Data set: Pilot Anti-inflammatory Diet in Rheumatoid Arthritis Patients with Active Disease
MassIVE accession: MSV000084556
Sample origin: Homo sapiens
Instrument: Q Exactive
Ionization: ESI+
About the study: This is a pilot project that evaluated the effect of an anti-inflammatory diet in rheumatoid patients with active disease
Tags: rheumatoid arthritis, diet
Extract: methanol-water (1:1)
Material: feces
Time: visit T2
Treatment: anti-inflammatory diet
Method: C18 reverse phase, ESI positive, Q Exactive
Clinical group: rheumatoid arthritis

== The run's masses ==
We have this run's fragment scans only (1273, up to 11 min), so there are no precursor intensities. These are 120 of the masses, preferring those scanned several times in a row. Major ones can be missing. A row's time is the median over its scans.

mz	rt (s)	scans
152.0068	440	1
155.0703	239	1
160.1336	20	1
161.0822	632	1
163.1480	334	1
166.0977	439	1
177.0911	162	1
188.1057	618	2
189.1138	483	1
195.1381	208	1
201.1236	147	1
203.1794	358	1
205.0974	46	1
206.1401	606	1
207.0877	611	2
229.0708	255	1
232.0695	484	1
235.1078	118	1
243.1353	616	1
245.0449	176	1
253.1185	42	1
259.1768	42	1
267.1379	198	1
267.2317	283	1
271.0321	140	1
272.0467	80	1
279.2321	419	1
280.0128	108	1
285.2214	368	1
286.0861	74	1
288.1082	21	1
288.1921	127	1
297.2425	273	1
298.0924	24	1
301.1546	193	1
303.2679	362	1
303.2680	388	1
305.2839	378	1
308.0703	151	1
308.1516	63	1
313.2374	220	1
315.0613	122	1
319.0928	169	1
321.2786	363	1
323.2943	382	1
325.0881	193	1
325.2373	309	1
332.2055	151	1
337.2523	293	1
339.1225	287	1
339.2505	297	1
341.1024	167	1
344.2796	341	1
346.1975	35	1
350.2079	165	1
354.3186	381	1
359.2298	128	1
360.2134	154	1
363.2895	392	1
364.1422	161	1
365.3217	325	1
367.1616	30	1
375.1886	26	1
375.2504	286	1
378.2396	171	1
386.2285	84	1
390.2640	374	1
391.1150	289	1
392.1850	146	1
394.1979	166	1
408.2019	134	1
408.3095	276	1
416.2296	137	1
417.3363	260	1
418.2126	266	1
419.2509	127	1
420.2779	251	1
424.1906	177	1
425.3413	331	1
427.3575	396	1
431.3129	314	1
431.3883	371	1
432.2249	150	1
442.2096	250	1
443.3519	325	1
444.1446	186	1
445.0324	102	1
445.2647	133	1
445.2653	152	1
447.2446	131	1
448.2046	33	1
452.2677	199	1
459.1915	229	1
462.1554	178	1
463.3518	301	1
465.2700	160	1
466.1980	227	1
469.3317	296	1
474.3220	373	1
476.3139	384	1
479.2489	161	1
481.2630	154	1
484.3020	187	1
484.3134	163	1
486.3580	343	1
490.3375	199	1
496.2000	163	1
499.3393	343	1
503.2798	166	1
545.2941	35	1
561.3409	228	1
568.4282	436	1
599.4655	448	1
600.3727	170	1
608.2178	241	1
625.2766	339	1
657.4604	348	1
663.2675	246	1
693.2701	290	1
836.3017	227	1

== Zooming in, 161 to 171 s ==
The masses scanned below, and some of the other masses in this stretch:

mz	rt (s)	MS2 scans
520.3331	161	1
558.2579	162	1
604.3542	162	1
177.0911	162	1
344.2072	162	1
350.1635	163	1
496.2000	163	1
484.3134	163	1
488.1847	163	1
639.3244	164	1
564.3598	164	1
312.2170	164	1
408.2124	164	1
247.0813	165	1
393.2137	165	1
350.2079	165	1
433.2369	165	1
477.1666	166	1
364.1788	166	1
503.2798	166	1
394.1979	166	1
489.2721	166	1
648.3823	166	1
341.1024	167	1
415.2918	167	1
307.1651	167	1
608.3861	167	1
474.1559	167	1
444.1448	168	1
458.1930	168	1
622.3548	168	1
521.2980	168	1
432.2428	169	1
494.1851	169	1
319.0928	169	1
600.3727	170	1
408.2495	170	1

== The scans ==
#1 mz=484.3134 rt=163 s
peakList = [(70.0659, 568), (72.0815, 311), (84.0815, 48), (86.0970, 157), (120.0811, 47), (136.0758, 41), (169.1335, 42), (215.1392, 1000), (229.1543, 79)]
Ion formula C23H42N5O6+; adduct and structure open.
Fragment ions: 70.0659 C4H8N+; 72.0815 C4H10N+; 84.0815 C5H10N+; 86.0970 C5H12N+; 120.0811 C8H10N+; 136.0758 C8H10NO+; 169.1335 C9H17N2O+; 215.1392 C10H19N2O3+; 229.1543 C11H21N2O3+

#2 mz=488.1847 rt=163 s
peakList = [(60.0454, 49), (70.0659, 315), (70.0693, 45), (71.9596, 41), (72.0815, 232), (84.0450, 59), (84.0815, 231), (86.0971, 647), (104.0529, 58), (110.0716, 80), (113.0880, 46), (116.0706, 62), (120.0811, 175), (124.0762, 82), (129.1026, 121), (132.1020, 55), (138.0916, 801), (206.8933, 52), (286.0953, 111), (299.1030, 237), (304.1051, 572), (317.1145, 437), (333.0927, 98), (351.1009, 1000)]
Fragments with one fitting formula: 138.0916 C8H12NO+, 132.1020 C6H14NO2+, 129.1026 C6H13N2O+, 124.0762 C7H10NO+, 120.0811 C8H10N+, 116.0706 C5H10NO2+, 110.0716 C5H8N3+, 86.0971 C5H12N+, 84.0815 C5H10N+, 84.0450 C4H6NO+, 72.0815 C4H10N+, 70.0659 C4H8N+. Commonly read as 120.0811 (phenylalanine immonium), 86.0971 (leucine or isoleucine immonium), 84.0815 (lysine or pipecolate immonium), though other structures fit. Tentative formulas, best first: C24H30N3O6S+, score 0.44.

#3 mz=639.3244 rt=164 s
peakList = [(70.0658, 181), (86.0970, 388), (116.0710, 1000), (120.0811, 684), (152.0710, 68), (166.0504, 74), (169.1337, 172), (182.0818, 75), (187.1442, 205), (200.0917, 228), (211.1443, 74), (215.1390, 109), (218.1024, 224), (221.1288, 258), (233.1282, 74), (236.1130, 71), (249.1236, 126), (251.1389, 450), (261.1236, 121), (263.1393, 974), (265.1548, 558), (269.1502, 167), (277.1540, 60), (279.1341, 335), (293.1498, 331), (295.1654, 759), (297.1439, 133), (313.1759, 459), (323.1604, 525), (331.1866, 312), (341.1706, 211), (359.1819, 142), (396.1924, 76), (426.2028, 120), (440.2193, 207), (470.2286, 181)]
C30H47N4O11+; most likely C30H46N4O11 as [M+H]+. No structure assigned. Likely class: Carboxylic acids and derivatives.
Ranked candidates for C30H46N4O11 [M+H]+: CC(C)CC(NC(=O)C(NCC(=O)C(O)C(O)C(O)CO)C(C)O)C(=O)NC(Cc1ccccc1)C(=O)N1CCCC1C(=O)O (in silico) 18%; other 82%
Fragment ions: 70.0658 C4H8N+; 86.0970 C5H12N+; 116.0710 C5H10NO2+; 120.0811 C8H10N+; 152.0710 C8H10NO2+; 166.0504 C8H8NO3+; 169.1337 C9H17N2O+; 182.0818 C9H12NO3+; 187.1442 C9H19N2O2+; 200.0917 C9H14NO4+; 211.1443 C11H19N2O2+; 215.1390 C10H19N2O3+; 218.1024 C9H16NO5+; 221.1288 C12H17N2O2+; 233.1282 C13H17N2O2+; 236.1130 C9H18NO6+; 249.1236 C13H17N2O3+; 251.1389 C13H19N2O3+; 261.1236 C14H17N2O3+; 263.1393 C14H19N2O3+; 265.1548 C14H21N2O3+; 269.1502 C13H21N2O4+; 279.1341 C14H19N2O4+; 293.1498 C15H21N2O4+; 295.1654 C15H23N2O4+; 313.1759 C15H25N2O5+; 323.1604 C16H23N2O5+; 331.1866 C15H27N2O6+; 341.1706 C16H25N2O6+; 359.1819 C16H27N2O7+; 440.2193 C26H32O6+•; 470.2286 C22H34N2O9+•

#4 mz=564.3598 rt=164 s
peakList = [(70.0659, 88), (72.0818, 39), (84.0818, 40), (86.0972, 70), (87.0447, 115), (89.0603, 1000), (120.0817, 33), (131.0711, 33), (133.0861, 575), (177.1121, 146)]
Ion formula C24H54NO13+; adduct and structure open. Likely class: Organooxygen compounds.
Fragment ions: 87.0447 C4H7O2+; 89.0603 C4H9O2+; 133.0861 C6H13O3+; 177.1121 C8H17O4+

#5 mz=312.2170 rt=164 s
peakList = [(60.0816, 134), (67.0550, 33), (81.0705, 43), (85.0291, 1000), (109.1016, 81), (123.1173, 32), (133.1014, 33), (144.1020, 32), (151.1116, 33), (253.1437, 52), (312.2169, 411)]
acylcarnitine; CAR 10:2; C17H29NO4; [M+H]+.
Fragment ions: 60.0816 C3H10N+; 81.0705 C6H9+; 85.0291 C4H5O2+; 109.1016 C8H13+; 253.1437 C14H21O4+ loss of C3H9N; 312.2169 C17H30NO4+ (precursor)

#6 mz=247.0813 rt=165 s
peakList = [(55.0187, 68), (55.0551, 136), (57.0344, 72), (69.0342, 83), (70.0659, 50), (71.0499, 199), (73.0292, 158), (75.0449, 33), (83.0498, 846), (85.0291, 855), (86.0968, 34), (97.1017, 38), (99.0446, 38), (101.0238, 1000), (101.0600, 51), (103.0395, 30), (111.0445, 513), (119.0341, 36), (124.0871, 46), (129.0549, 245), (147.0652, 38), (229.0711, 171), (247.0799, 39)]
Ion formula C10H15O7+; adduct and structure open.
Ranked candidates: O=C(O)CCC(=O)OC1COC2C(O)COC12 as [M+H]+ 6%; CC1OC(O)C(OC(=O)CCC(=O)O)C(O)C1O as [M+H-H2O]+ (in silico) 4%; CC1OC(O)C(O)C(OC(=O)CCC(=O)O)C1O as [M+H-H2O]+ (in silico) 3%; other 87%
Fragment ions: 55.0187 C3H3O+; 55.0551 C4H7+; 57.0344 C3H5O+; 69.0342 C4H5O+; 71.0499 C4H7O+; 73.0292 C3H5O2+; 83.0498 C5H7O+; 85.0291 C4H5O2+; 101.0238 C4H5O3+; 101.0600 C5H9O2+; 111.0445 C6H7O2+; 129.0549 C6H9O3+; 229.0711 C10H13O6+ loss of H2O; 247.0799 C10H15O7+ (precursor)

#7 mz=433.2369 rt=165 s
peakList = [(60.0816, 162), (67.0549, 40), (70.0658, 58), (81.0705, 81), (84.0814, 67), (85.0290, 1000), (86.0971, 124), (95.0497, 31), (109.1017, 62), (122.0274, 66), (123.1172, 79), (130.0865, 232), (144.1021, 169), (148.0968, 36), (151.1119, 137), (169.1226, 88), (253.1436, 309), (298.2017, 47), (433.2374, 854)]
C20H37N2O6S+; most likely C20H36N2O6S as [M+H]+. No structure assigned.
Ranked candidates for C20H36N2O6S [M+H]+: CCCCCC=CC(CC(=O)OC(CC(=O)[O-])C[N+](C)(C)C)SCC(N)C(=O)O (in silico) 14%; CCCCCC=CC(CC(=O)OC(CCC(=O)[O-])[N+](C)(C)C)SCC(N)C(=O)O (in silico) 3%; other 83%
Fragment ions: 60.0816 C3H10N+; 70.0658 C4H8N+; 81.0705 C6H9+; 84.0814 C5H10N+; 85.0290 C4H5O2+; 86.0971 C5H12N+; 109.1017 C8H13+; 122.0274 C3H8NO2S+; 123.1172 C9H15+; 130.0865 C6H12NO2+; 144.1021 C7H14NO2+; 151.1119 C10H15O+; 169.1226 C10H17O2+; 253.1436 C14H21O4+; 298.2017 C16H28NO4+; 433.2374 C20H37N2O6S+ (precursor)

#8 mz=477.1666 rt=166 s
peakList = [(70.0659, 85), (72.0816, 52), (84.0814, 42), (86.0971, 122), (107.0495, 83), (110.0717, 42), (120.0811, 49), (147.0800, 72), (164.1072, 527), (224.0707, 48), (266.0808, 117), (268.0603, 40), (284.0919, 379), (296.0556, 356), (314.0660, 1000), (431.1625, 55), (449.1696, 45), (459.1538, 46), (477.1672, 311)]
Tentative formulas, best first: C26H25N2O7+, score 0.63. If right, neutral C26H24N2O7, [M+H]+. If C26H25N2O7+: assigned product ions: 431.1625 C25H23N2O5+, 314.0660 C16H12NO6+, 296.0556 C16H10NO5+, 284.0919 C16H14NO4+, 268.0603 C15H10NO4+, 266.0808 C16H12NO3+, 224.0707 C14H10NO2+, 164.1072 C10H14NO+, 147.0800 C10H11O+, 120.0811 C8H10N+, 107.0495 C7H7O+, 86.0971 C5H12N+, 84.0814 C5H10N+, 72.0816 C4H10N+, 70.0659 C4H8N+.

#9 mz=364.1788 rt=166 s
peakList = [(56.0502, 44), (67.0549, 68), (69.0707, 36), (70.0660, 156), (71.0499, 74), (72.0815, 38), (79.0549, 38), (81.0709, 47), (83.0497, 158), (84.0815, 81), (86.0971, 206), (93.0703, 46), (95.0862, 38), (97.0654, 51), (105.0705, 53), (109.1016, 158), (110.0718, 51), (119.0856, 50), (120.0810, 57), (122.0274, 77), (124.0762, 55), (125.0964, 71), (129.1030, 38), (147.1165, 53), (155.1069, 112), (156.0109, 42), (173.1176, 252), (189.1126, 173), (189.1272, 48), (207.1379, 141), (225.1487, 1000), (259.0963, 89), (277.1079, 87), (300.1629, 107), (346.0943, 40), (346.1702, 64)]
C16H30NO6S+; most likely C16H29NO6S as [M+H]+. No structure assigned.
Fragment ions: 56.0502 C3H6N+; 67.0549 C5H7+; 70.0660 C4H8N+; 71.0499 C4H7O+; 81.0709 C6H9+; 83.0497 C5H7O+; 84.0815 C5H10N+; 86.0971 C5H12N+; 93.0703 C7H9+; 97.0654 C6H9O+; 105.0705 C8H9+; 109.1016 C8H13+; 119.0856 C9H11+; 120.0810 C8H10N+; 122.0274 C3H8NO2S+; 124.0762 C7H10NO+; 125.0964 C8H13O+; 147.1165 C11H15+; 155.1069 C9H15O2+; 156.0109 C6H6NO2S+; 173.1176 C9H17O3+; 189.1126 C9H17O4+; 189.1272 C13H17O+; 207.1379 C13H19O2+; 225.1487 C13H21O3+; 300.1629 C15H26NO3S+ loss of CH2O2 + H2O; 346.1702 C16H28NO5S+ loss of H2O

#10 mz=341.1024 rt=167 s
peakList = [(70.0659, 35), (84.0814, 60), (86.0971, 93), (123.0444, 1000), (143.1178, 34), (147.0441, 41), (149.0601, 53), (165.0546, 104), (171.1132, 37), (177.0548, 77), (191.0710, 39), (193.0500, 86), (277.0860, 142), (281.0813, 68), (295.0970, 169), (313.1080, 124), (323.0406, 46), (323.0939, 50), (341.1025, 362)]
Ion formula C19H17O6+; adduct and structure open.
Fragment ions: 123.0444 C7H7O2+; 147.0441 C9H7O2+; 149.0601 C9H9O2+; 165.0546 C9H9O3+; 177.0548 C10H9O3+; 193.0500 C10H9O4+; 277.0860 C18H13O3+ loss of CH2O2 + H2O; 281.0813 C17H13O4+ loss of C2H4O2; 295.0970 C18H15O4+ loss of CH2O2; 313.1080 C18H17O5+ loss of CO; 341.1025 C19H17O6+ (precursor)

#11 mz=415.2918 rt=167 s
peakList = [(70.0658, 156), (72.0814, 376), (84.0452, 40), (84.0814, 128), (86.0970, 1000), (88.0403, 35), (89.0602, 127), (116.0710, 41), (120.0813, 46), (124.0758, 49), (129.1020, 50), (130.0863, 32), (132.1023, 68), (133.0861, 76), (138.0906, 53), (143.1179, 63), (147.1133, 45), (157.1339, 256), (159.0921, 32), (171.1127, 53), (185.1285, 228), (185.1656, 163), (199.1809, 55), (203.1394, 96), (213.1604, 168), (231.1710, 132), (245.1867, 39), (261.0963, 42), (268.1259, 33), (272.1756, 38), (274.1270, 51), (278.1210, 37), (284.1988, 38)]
C20H39N4O5+; most likely C20H38N4O5 as [M+H]+. No structure assigned. Likely class: Polypeptides.
Ranked candidates for C20H38N4O5 [M+H]+: CCC(C)C(NC(=O)C(NC(=O)C(NC(=O)C(C)N)C(C)CC)C(C)C)C(=O)O (in silico) 7%; CCC(C)C(NC(=O)C(C)N)C(=O)NC(C(=O)NC(CC(C)C)C(=O)O)C(C)C (in silico) 3%; other 90%
Fragment ions: 70.0658 C4H8N+; 72.0814 C4H10N+; 84.0452 C4H6NO+; 84.0814 C5H10N+; 86.0970 C5H12N+; 116.0710 C5H10NO2+; 120.0813 C8H10N+; 124.0758 C7H10NO+; 129.1020 C6H13N2O+; 132.1023 C6H14NO2+; 143.1179 C7H15N2O+; 147.1133 C6H15N2O2+; 157.1339 C8H17N2O+; 171.1127 C8H15N2O2+; 185.1285 C9H17N2O2+; 185.1656 C10H21N2O+; 199.1809 C11H23N2O+; 203.1394 C9H19N2O3+; 213.1604 C11H21N2O2+; 231.1710 C11H23N2O3+

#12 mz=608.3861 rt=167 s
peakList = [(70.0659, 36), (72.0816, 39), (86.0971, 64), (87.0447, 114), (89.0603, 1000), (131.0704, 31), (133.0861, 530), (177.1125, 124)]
Ion formula C26H58NO14+; adduct and structure open. Likely class: Organooxygen compounds.
Fragment ions: 87.0447 C4H7O2+; 89.0603 C4H9O2+; 133.0861 C6H13O3+; 177.1125 C8H17O4+

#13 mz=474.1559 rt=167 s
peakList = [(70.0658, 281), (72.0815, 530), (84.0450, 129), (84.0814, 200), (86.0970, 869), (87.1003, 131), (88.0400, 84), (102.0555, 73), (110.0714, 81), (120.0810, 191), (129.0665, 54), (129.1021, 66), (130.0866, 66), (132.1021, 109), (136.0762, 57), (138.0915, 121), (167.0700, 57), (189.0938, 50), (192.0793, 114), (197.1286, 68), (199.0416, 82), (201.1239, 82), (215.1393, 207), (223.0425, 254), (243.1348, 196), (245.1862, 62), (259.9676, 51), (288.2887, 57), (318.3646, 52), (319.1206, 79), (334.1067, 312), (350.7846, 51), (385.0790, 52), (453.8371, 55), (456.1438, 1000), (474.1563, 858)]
Fragments with one fitting formula: 138.0915 C8H12NO+, 136.0762 C8H10NO+, 132.1021 C6H14NO2+, 130.0866 C6H12NO2+, 129.0665 C5H9N2O2+, 120.0810 C8H10N+, 110.0714 C5H8N3+, 102.0555 C4H8NO2+, 88.0400 C3H6NO2+, 86.0970 C5H12N+, 84.0814 C5H10N+, 84.0450 C4H6NO+, 72.0815 C4H10N+, 70.0658 C4H8N+. Commonly read as 120.0810 (phenylalanine immonium), 86.0970 (leucine or isoleucine immonium), 84.0814 (lysine or pipecolate immonium), though other structures fit.

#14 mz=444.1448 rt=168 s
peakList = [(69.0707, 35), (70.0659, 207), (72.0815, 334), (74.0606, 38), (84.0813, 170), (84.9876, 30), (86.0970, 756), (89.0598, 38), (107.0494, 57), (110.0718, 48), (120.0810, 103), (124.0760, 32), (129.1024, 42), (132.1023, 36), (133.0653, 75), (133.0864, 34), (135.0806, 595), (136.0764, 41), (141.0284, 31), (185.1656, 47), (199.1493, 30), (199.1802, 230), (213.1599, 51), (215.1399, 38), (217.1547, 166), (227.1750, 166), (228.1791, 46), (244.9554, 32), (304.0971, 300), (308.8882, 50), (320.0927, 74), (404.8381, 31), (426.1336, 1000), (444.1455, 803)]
Fragments with one fitting formula: 135.0806 C9H11O+, 120.0810 C8H10N+, 107.0494 C7H7O+, 86.0970 C5H12N+, 84.0813 C5H10N+, 72.0815 C4H10N+, 70.0659 C4H8N+. Commonly read as 86.0970 (leucine or isoleucine immonium), 84.0813 (lysine or pipecolate immonium), 70.0659 (proline immonium), though other structures fit.

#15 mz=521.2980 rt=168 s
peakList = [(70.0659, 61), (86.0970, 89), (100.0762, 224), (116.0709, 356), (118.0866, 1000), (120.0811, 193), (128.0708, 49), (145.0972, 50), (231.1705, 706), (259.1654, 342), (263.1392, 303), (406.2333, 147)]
C26H41N4O7+; most likely C26H40N4O7 as [M+H]+. No structure assigned.
Fragment ions: 70.0659 C4H8N+; 86.0970 C5H12N+; 100.0762 C5H10NO+; 116.0709 C5H10NO2+; 118.0866 C5H12NO2+; 120.0811 C8H10N+; 128.0708 C6H10NO2+; 145.0972 C6H13N2O2+; 231.1705 C11H23N2O3+; 259.1654 C12H23N2O4+; 263.1392 C14H19N2O3+; 406.2333 C21H32N3O5+

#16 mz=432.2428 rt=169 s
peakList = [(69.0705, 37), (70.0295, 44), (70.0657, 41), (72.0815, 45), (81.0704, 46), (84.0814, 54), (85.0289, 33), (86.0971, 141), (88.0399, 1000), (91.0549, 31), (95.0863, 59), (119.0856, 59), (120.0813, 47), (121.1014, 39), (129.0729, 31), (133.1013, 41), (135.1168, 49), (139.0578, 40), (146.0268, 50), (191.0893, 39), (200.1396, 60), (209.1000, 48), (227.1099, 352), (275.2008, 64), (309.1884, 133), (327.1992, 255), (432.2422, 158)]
Fragments with one fitting formula: 119.0856 C9H11+, 95.0863 C7H11+, 88.0399 C3H6NO2+, 86.0971 C5H12N+, 84.0814 C5H10N+.

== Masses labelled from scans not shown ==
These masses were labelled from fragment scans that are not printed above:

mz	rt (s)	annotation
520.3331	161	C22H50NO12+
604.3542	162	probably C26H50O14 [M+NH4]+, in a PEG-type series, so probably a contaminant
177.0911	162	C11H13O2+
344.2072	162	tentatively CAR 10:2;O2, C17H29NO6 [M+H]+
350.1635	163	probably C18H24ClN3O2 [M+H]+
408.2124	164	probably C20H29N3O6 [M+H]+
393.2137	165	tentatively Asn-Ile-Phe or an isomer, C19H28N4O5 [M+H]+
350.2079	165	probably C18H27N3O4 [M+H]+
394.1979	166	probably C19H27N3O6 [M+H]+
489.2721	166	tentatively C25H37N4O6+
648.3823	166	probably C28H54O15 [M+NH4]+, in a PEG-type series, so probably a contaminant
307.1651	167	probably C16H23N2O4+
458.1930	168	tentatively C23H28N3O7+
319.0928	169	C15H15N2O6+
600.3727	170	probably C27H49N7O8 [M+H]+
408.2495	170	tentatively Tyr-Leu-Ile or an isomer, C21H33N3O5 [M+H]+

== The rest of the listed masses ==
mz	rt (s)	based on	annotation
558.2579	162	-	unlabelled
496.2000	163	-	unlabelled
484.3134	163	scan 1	C23H42N5O6+
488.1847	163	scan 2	unlabelled
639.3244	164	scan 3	probably C30H46N4O11 [M+H]+
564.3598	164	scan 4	C24H54NO13+
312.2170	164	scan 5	CAR 10:2, C17H29NO4 [M+H]+
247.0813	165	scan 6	C10H15O7+
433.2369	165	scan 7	probably C20H36N2O6S [M+H]+
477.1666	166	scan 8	unlabelled
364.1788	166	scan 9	probably C16H29NO6S [M+H]+
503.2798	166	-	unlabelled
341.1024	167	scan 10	C19H17O6+
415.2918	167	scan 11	probably C20H38N4O5 [M+H]+
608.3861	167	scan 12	C26H58NO14+
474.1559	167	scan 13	unlabelled
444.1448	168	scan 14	unlabelled
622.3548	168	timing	probably [M+Na]+ of the molecule that gives 600.3727 (C27H49N7O8)
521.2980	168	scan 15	probably C26H40N4O7 [M+H]+
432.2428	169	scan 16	unlabelled
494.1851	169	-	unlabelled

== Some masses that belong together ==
- At 170 s, 2 masses probably come from one molecule, C27H49N7O8: 600.3727 [M+H]+ and 622.3548 [M+Na]+.